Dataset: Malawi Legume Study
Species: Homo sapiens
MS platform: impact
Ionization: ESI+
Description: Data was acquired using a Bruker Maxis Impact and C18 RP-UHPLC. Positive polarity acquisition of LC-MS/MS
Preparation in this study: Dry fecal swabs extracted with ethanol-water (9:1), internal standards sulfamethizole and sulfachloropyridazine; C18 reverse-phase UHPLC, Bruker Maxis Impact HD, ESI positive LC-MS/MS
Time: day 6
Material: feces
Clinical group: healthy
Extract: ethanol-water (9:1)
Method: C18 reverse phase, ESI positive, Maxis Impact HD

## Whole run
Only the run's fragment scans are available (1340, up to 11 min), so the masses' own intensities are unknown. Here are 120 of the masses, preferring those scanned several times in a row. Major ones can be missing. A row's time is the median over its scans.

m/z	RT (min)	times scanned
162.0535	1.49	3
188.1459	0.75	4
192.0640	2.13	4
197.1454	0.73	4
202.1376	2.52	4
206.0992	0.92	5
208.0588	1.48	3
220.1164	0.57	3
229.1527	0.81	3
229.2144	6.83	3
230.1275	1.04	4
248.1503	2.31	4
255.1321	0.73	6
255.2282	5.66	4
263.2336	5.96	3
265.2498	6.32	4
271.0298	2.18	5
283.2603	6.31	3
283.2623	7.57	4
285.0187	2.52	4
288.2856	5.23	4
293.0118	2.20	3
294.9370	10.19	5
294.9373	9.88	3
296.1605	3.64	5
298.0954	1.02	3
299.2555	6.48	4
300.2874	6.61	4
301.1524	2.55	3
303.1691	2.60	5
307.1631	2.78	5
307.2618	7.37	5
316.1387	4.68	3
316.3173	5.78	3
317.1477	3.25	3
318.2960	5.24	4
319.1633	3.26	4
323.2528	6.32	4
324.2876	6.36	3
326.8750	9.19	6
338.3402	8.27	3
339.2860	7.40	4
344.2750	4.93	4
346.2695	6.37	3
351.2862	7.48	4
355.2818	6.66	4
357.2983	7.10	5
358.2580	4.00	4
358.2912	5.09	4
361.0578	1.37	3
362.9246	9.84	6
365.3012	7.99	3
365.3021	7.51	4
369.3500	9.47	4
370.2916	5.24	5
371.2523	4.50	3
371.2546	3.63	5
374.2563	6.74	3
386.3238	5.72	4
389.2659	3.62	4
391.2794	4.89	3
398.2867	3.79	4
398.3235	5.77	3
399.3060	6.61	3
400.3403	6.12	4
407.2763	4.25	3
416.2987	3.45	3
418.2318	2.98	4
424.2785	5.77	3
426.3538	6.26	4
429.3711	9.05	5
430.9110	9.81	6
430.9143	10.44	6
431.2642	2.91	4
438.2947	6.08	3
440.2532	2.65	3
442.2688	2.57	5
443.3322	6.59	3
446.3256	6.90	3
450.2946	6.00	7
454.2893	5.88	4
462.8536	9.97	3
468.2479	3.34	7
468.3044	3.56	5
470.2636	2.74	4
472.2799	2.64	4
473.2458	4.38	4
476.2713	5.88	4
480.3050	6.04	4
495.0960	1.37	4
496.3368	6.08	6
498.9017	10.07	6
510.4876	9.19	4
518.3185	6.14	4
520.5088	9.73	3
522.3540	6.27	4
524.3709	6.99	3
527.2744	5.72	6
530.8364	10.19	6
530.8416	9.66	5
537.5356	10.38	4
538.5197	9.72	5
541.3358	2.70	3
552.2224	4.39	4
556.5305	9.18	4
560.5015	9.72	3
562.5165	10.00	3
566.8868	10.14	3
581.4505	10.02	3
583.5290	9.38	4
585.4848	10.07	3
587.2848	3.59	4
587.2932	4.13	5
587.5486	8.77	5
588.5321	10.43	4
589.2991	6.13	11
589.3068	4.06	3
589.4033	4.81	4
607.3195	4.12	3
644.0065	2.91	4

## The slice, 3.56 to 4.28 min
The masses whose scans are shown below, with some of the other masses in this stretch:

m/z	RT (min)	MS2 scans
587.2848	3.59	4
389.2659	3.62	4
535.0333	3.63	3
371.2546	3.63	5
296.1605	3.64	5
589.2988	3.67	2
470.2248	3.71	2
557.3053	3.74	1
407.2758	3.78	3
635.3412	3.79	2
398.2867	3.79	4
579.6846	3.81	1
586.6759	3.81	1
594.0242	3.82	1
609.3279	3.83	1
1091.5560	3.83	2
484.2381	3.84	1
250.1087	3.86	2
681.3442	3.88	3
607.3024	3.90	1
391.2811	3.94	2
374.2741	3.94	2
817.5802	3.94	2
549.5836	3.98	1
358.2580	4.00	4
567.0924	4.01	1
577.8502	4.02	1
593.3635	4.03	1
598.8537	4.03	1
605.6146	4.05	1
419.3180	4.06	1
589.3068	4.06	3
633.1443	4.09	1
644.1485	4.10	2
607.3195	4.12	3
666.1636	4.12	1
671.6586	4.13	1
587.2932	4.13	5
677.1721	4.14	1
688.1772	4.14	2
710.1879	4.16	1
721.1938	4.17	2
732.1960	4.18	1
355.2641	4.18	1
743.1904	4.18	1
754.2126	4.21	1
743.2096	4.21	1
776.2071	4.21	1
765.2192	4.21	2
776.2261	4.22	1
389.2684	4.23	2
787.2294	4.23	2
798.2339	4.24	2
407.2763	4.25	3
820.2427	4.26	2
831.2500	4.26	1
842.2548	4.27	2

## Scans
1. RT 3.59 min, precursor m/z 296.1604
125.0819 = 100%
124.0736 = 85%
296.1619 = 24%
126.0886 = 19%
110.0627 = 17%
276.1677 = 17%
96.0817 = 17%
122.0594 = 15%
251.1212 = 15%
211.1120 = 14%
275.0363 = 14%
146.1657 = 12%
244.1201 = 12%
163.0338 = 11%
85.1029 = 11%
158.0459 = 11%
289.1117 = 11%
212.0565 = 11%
Ion formula probably C17H23NNaO2+. This scan alone may not settle the call. Confidence 0.68.
Annotated peaks:
- 296.1619 precursor
- 211.1120 C15H15O+
- 126.0886 C5H13NNaO+ (C12H10O lost)
- 124.0736 C5H11NNaO+ (C12H12O lost)
- 122.0594 C7H8NO+ (C10H15NaO lost)
- 96.0817 C6H10N+

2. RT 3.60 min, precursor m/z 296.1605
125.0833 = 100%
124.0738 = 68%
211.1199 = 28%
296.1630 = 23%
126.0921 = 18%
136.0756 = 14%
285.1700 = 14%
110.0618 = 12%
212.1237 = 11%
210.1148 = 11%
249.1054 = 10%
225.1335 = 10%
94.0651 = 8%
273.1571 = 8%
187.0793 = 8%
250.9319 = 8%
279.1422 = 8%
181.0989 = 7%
Ion formula probably C17H23NNaO2+. This scan alone may not settle the call. Confidence 0.69.
Annotated peaks:
- 296.1630 precursor
- 136.0756 C8H10NO+ (C9H13NaO lost)
- 126.0921 C7H12NO+ (C10H11NaO lost)
- 124.0738 C5H11NNaO+ (C12H12O lost)
- 94.0651 C6H8N+

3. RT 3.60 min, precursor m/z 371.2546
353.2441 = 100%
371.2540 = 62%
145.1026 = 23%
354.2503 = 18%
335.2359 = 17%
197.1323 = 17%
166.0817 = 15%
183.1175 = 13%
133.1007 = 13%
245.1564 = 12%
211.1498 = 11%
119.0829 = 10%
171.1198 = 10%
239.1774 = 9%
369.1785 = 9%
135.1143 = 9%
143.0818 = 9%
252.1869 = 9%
Neutral losses: H2O to 353.2441.

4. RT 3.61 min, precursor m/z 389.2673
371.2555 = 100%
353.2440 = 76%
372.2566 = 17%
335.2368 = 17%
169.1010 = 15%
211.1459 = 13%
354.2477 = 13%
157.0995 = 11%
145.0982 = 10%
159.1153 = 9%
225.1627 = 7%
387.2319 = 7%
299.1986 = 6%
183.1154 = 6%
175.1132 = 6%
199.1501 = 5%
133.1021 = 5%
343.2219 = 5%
Composition C24H37O4+; not identified further. This scan alone may not settle the call.

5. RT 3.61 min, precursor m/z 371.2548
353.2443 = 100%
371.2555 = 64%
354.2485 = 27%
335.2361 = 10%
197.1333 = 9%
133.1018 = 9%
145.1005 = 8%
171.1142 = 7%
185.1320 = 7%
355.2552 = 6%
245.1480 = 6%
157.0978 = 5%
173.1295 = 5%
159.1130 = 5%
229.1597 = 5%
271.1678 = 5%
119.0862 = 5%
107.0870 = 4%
Neutral losses: H2O to 353.2443. Ranked ion formulas (unconfirmed): C19H35N2O5+, score 0.90. Top candidate: [M+H]+ of C19H34N2O5. If C19H35N2O5+: fragment formulas: 353.2443 C19H33N2O4+, 271.1678 C18H23O2+, 245.1480 C11H21N2O4+, 229.1597 C16H21O+, 197.1333 C15H17+, 185.1320 C14H17+, 173.1295 C8H17N2O2+, 171.1142 C8H15N2O2+, 159.1130 C7H15N2O2+, 157.0978 C7H13N2O2+, 145.1005 C11H13+, 133.1018 C10H13+, 119.0862 C9H11+.

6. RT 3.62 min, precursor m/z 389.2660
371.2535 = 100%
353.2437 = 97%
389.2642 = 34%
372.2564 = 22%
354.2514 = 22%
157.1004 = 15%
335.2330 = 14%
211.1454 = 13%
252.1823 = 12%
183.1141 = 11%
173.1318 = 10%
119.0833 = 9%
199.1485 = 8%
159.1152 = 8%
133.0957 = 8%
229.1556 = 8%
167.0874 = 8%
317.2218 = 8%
Composition C24H37O4+; not identified further. This scan alone may not settle the call.

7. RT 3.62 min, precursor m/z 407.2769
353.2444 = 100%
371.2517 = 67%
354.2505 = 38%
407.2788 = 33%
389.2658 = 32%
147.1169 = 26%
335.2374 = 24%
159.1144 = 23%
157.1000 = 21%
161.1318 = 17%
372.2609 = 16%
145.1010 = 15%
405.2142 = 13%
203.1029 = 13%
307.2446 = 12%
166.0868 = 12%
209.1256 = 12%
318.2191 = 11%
Ion formula probably C24H39O5+.

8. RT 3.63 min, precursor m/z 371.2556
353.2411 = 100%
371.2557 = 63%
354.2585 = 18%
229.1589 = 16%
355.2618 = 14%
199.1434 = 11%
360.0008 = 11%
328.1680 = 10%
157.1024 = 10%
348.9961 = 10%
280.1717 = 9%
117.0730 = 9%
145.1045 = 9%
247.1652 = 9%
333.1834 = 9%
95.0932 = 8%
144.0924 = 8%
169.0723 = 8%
Composition C24H35O3+; not identified further. This scan alone may not settle the call.

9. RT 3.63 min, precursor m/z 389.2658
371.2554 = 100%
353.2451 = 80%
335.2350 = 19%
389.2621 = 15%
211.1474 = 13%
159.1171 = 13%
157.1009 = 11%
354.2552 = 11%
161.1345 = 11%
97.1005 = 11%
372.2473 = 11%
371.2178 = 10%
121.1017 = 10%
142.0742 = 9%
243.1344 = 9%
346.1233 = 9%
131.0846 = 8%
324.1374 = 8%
Ion formula probably C24H37O4+. This scan alone may not settle the call. Confidence 0.88.
Annotated peaks:
- 371.2554 C24H35O3+ (H2O lost)
- 353.2451 C24H33O2+ (2 H2O lost)
- 335.2350 C24H31O+ (3 H2O lost)
- 211.1474 C16H19+ (C8H18O4 lost)
- 159.1171 C12H15+
- 157.1009 C12H13+
- 131.0846 C10H11+
- 121.1017 C9H13+
- 97.1005 C7H13+
Possible structures for C24H36O4 [M+H]+ (probability):
- 0.22 3,12-Diketocholanic acid, CC(CCC(=O)O)C1CCC2C3CCC4CC(=O)CCC4(C)C3CC(=O)C12C
- 0.03 7alpha-hydroxy-3-oxochol-4-en-24-oate, CC(CCC(=O)O)C1CCC2C3C(O)CC4=CC(=O)CCC4(C)C3CCC12C
- 0.75 something else

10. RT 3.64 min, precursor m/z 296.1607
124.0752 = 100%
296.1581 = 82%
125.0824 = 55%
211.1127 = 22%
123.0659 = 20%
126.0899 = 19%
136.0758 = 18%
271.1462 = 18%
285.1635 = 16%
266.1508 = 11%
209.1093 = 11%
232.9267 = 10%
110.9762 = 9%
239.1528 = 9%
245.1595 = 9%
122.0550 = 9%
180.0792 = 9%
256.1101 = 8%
Neutral losses: CH2O to 266.1508. Ranked ion formulas (unconfirmed): C14H22N3O4+, score 0.13.

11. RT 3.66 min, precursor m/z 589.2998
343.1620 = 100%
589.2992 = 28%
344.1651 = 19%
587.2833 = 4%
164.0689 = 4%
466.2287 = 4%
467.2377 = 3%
Tentatively C=CC1=C(C)C(CC2=NC(=Cc3[nH]c(CC4NC(=O)C(C)=C4CC)c(C)c3CCC(=O)O)C(CCC(=O)O)=C2C)NC1=O (C33H40N4O6, [M+H]+). Confidence 0.59. Class: Tetrapyrroles and derivatives.
Annotated peaks:
- 589.2992 precursor
- 343.1620 C14H23N4O6+
Possible structures for C33H40N4O6 [M+H]+ (probability):
- 0.59 C=CC1=C(C)C(CC2=NC(=Cc3[nH]c(CC4NC(=O)C(C)=C4CC)c(C)c3CCC(=O)O)C(CCC(=O)O)=C2C)NC1=O
- 0.41 something else

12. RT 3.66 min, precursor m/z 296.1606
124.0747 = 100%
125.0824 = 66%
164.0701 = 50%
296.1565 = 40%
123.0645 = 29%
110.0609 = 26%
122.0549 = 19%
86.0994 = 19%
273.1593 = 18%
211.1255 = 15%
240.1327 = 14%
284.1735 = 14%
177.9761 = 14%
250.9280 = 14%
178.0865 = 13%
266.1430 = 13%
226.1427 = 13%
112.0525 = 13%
Small ions: 110.0609 C6H8NO+. Ranked ion formulas (unconfirmed): C14H22N3O4+, score 0.34.

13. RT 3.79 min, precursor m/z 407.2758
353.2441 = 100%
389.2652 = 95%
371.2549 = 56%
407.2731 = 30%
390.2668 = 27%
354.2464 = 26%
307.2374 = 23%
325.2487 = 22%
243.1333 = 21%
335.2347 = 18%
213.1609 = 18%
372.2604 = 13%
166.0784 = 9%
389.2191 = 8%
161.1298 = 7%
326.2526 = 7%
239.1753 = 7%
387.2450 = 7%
Composition C24H39O5+; not identified further. This scan alone may not settle the call.

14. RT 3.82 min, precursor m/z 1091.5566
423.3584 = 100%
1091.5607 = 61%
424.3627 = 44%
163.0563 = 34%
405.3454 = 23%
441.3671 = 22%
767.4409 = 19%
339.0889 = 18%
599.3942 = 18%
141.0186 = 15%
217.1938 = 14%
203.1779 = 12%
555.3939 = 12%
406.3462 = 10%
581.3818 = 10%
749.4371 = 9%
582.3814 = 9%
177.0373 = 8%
Composition C53H87O23+; not identified further. This scan alone may not settle the call.

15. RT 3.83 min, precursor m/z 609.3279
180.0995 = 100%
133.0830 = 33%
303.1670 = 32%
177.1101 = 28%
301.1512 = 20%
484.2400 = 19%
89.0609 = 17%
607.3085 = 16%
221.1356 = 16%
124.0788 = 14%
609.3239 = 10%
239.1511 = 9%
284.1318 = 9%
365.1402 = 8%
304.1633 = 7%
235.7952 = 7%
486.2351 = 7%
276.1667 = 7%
Ion C33H45N4O7+, likely [M+H]+ of C33H44N4O7; structure open. Confidence 0.80. Class: Tetrapyrroles and derivatives. This scan alone may not settle the call.
Annotated peaks:
- 609.3239 precursor
- 365.1402 C22H21O5+
- 303.1670 C12H23N4O5+
- 301.1512 C12H21N4O5+
- 239.1511 C11H19N4O2+
Possible structures for C33H44N4O7 [M+H]+ (probability):
- 0.22 CCC1=C(C)C(Cc2[nH]c(Cc3[nH]c(CC4NC(=O)C(C)=C4CCO)c(C)c3CCC(=O)O)c(CCC(=O)O)c2C)NC1=O
- 0.03 CC=C1C(=O)NC(Cc2[nH]c(Cc3[nH]c(=CC4NC(=O)C(C)C4CC)c(=CO)c3CCC(=O)O)c(CCC(=O)O)c2C)C1C
- 0.03 CCC1C(=O)NC(Cc2[nH]c(Cc3[nH]c(C=C4NC(=O)C(C)C4CC)c(C)c3CCC(=O)O)c(CCC(=O)O)c2C)C1=CO
- 0.72 something else

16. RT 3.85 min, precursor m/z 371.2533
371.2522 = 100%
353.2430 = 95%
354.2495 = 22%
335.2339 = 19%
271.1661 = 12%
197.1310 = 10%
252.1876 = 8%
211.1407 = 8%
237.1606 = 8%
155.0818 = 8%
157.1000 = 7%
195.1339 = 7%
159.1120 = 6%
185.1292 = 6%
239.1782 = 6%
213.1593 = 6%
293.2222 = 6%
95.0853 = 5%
Ion formula probably C19H35N2O5+. Confidence 0.55.
Annotated peaks:
- 371.2522 precursor
- 353.2430 C19H33N2O4+ (H2O lost)
- 335.2339 C19H31N2O3+ (2 H2O lost)
- 293.2222 C17H29N2O2+ (C2H6O3 lost)
- 271.1661 C13H23N2O4+ (C6H12O lost)
- 239.1782 C18H23+
- 237.1606 C13H21N2O2+ (C6H14O3 lost)
- 213.1593 C11H21N2O2+ (C8H14O3 lost)
- 197.1310 C15H17+
- 195.1339 C7H19N2O4+ (C12H16O lost)
- 185.1292 C9H17N2O2+ (C10H18O3 lost)
- 159.1120 C7H15N2O2+
- 157.1000 C12H13+
- 155.0818 C7H11N2O2+
- 95.0853 C7H11+

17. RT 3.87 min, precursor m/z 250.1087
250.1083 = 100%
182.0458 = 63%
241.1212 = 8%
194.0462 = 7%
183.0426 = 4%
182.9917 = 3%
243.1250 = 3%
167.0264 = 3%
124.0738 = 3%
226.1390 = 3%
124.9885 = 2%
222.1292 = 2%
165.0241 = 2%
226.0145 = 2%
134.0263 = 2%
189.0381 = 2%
Neutral losses: C4H8 to 194.0462, C5H8 to 182.0458. Ranked ion formulas (unconfirmed): C13H16NO4+, score 0.22.

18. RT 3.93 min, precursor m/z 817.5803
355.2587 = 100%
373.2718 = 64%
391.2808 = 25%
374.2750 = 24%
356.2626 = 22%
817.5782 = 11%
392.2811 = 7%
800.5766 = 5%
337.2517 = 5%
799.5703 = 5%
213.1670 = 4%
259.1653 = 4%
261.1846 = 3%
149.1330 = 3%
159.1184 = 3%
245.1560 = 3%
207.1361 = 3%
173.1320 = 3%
Ion formula probably C48H81O10+. Some main peaks are unassigned, so the spectrum may be mixed.

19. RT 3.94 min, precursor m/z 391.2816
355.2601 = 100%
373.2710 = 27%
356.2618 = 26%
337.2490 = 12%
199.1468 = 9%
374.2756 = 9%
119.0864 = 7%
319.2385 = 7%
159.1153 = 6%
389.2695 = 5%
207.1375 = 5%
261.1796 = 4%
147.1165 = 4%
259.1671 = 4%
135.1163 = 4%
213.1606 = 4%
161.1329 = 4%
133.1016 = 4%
Composition C24H39O4+; not identified further. This scan alone may not settle the call.

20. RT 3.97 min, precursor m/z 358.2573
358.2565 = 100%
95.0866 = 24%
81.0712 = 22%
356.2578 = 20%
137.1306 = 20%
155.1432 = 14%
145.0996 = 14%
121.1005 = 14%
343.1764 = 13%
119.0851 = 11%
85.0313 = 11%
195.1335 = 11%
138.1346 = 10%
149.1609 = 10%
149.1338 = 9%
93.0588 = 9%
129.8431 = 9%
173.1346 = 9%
Ion formula probably C19H36NO5+. This scan alone may not settle the call.

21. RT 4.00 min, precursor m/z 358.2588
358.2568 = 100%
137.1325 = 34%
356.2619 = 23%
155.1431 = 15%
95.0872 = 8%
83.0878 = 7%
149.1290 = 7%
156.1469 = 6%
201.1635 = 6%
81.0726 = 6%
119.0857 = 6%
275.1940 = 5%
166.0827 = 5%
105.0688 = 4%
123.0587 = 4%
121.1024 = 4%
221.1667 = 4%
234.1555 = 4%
Ion formula probably C19H36NO5+. This scan alone may not settle the call.

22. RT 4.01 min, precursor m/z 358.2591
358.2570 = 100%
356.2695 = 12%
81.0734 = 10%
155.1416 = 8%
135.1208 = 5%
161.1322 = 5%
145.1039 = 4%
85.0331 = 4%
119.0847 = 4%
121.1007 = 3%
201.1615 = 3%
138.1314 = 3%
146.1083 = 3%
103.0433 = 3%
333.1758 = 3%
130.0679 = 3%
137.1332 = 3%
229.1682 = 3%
Ion formula probably C19H36NO5+. This scan alone may not settle the call.

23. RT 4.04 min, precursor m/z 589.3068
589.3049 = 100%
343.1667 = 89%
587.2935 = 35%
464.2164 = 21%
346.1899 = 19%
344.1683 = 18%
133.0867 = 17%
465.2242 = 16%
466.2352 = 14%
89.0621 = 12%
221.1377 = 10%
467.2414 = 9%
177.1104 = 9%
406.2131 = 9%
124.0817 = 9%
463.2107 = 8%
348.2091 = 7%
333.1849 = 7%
Ion C33H41N4O6+, likely [M+H]+ of C33H40N4O6; structure open. Confidence 0.94. Class: Tetrapyrroles and derivatives.
Annotated peaks:
- 589.3049 precursor
- 465.2242 C28H33O6+ (C5H8N4 lost)
- 464.2164 C26H30N3O5+ (C7H11NO lost)
- 463.2107 C28H31O6+ (C5H10N4 lost)
- 406.2131 C24H28N3O3+ (C9H13NO3 lost)
- 348.2091 C22H26N3O+
- 346.1899 C22H24N3O+
- 333.1849 C23H25O2+
Possible structures for C33H40N4O6 [M+H]+ (probability):
- 0.12 CC=C1C(=Cc2[nH]c(C=C3N=C(CC4NC(=O)C(CC)=C4C)C(C)=C3CCC(=O)O)c(CCC(=O)O)c2C)NC(=O)C1C (in silico)
- 0.88 something else

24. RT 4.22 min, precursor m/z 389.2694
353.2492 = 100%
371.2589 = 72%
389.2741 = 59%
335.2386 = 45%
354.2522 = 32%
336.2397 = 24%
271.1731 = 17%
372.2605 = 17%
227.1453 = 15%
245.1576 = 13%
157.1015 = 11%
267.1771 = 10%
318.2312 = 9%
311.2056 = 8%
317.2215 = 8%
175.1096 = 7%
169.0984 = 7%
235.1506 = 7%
Neutral losses: H2O to 371.2589, 2 H2O to 353.2492, 3 H2O to 335.2386. Small ions: 157.1015 C12H13+.

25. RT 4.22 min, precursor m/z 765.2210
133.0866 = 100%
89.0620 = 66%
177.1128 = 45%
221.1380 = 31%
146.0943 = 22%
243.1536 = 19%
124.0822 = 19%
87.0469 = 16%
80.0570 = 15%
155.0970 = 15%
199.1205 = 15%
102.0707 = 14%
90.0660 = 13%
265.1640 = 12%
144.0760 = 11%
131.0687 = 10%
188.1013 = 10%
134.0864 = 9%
Small ions: 144.0760 C5H10N3O2+.

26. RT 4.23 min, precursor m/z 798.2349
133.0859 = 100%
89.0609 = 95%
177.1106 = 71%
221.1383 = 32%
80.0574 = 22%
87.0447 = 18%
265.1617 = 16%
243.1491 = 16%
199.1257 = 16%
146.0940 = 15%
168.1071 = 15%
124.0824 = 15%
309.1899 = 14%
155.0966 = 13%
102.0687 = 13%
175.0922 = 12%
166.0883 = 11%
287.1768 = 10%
Small ions: 89.0609 C4H9O2+, 87.0447 C4H7O2+. Often a marker: 89.0609 (polyethylene glycol unit); isomers are possible.

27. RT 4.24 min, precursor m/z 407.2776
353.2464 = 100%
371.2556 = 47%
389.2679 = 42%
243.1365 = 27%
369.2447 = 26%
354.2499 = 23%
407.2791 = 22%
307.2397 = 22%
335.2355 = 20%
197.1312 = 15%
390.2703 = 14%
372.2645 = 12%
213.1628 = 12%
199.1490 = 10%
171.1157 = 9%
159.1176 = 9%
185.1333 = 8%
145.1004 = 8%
Tentatively 3-alpha-7-beta-12-keto, CC(CCC(=O)O)C1CCC2C3C(O)CC4CC(O)CCC4(C)C3CC(=O)C12C (C24H38O5, [M+H]+). Confidence 0.57. Class: Steroids and steroid derivatives.
Annotated peaks:
- 407.2791 precursor
- 389.2679 C24H37O4+ (H2O lost)
- 371.2556 C24H35O3+ (2 H2O lost)
- 353.2464 C24H33O2+ (3 H2O lost)
- 335.2355 C24H31O+
- 213.1628 C16H21+ (C8H18O5 lost)
- 199.1490 C15H19+
- 197.1312 C15H17+
- 185.1333 C14H17+
- 171.1157 C13H15+
- 159.1176 C12H15+
- 145.1004 C11H13+
Possible structures for C24H38O5 [M+H]+ (probability):
- 0.57 3-alpha-7-beta-12-keto, CC(CCC(=O)O)C1CCC2C3C(O)CC4CC(O)CCC4(C)C3CC(=O)C12C
- 0.05 3alpha,12beta-Dihydroxy-11-oxo-5beta-cholan-24-oic Acid, CC(CCC(=O)O)C1CCC2C3CCC4CC(O)CCC4(C)C3C(=O)C(O)C12C
- 0.04 CC(CCC(=O)O)C1CC(=O)C2C3CCC4CC(O)CCC4(C)C3CC(O)C12C
- 0.34 something else

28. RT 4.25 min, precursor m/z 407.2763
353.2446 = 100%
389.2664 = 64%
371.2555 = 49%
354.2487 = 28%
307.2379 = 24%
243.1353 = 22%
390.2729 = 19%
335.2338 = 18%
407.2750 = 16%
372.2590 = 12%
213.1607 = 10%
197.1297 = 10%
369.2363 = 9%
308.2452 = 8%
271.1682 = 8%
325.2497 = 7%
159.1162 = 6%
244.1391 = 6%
Composition C24H39O5+; not identified further. This scan alone may not settle the call.

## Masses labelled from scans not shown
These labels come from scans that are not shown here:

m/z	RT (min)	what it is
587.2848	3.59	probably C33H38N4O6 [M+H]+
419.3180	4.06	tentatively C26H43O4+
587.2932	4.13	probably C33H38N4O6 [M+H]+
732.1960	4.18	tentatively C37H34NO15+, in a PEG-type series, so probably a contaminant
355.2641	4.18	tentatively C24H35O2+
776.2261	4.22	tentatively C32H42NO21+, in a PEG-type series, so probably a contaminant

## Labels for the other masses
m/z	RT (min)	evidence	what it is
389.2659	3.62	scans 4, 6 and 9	probably C24H37O4+
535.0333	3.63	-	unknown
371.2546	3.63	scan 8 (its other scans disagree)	probably C24H35O3+
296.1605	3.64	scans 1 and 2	tentatively C17H23NNaO2+
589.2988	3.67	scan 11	tentatively C=CC1=C(C)C(CC2=NC(=Cc3[nH]c(CC4NC(=O)C(C)=C4CC)c(C)c3CCC(=O)O)C(CCC(=O)O)=C2C)NC1=O, C33H40N4O6 [M+H]+
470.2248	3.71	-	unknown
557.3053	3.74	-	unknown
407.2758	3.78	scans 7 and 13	tentatively C24H39O5+
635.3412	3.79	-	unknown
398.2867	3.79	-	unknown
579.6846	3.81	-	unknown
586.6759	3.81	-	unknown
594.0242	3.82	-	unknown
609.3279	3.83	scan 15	probably C33H44N4O7 [M+H]+
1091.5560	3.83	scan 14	probably C53H87O23+
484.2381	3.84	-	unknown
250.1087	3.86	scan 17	unknown
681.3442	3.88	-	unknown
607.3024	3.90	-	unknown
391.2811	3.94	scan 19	probably C24H39O4+
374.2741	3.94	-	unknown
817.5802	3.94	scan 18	tentatively C48H81O10+ (the spectrum may be mixed)
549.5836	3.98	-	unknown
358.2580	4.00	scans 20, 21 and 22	tentatively C19H36NO5+
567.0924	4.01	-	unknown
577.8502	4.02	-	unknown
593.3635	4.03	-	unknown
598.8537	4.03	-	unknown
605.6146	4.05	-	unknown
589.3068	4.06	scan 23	probably C33H40N4O6 [M+H]+
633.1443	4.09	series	likely a PEG-type polymer or detergent, in a series with steps of C2H4O
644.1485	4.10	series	likely a PEG-type polymer or detergent, in a series with steps of C2H4O
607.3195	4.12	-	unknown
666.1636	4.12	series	likely a PEG-type polymer or detergent, in a series with steps of C2H4O
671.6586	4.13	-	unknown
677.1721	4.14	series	likely a PEG-type polymer or detergent, in a series with steps of C2H4O
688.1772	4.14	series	likely a PEG-type polymer or detergent, in a series with steps of C2H4O
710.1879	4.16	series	likely a PEG-type polymer or detergent, in a series with steps of C2H4O
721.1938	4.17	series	likely a PEG-type polymer or detergent, in a series with steps of C2H4O
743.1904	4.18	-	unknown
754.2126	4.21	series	likely a PEG-type polymer or detergent, in a series with steps of C2H4O
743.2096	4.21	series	likely a PEG-type polymer or detergent, in a series with steps of C2H4O
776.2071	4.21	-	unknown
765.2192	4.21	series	likely a PEG-type polymer or detergent, in a series with steps of C2H4O
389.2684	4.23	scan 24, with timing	probably [M+H-H2O]+ of the molecule that gives 407.2763 (tentatively 3-alpha-7-beta-12-keto)
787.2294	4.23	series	likely a PEG-type polymer or detergent, in a series with steps of C2H4O
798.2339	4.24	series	likely a PEG-type polymer or detergent, in a series with steps of C2H4O
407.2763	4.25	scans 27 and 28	tentatively 3-alpha-7-beta-12-keto, C24H38O5 [M+H]+
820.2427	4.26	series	likely a PEG-type polymer or detergent, in a series with steps of C2H4O
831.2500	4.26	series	likely a PEG-type polymer or detergent, in a series with steps of C2H4O
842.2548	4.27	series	likely a PEG-type polymer or detergent, in a series with steps of C2H4O

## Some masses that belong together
- At 4.25 min, 2 masses probably come from one molecule, tentatively 3-alpha-7-beta-12-keto (C24H38O5): 407.2763 [M+H]+ and 389.2684 [M+H-H2O]+.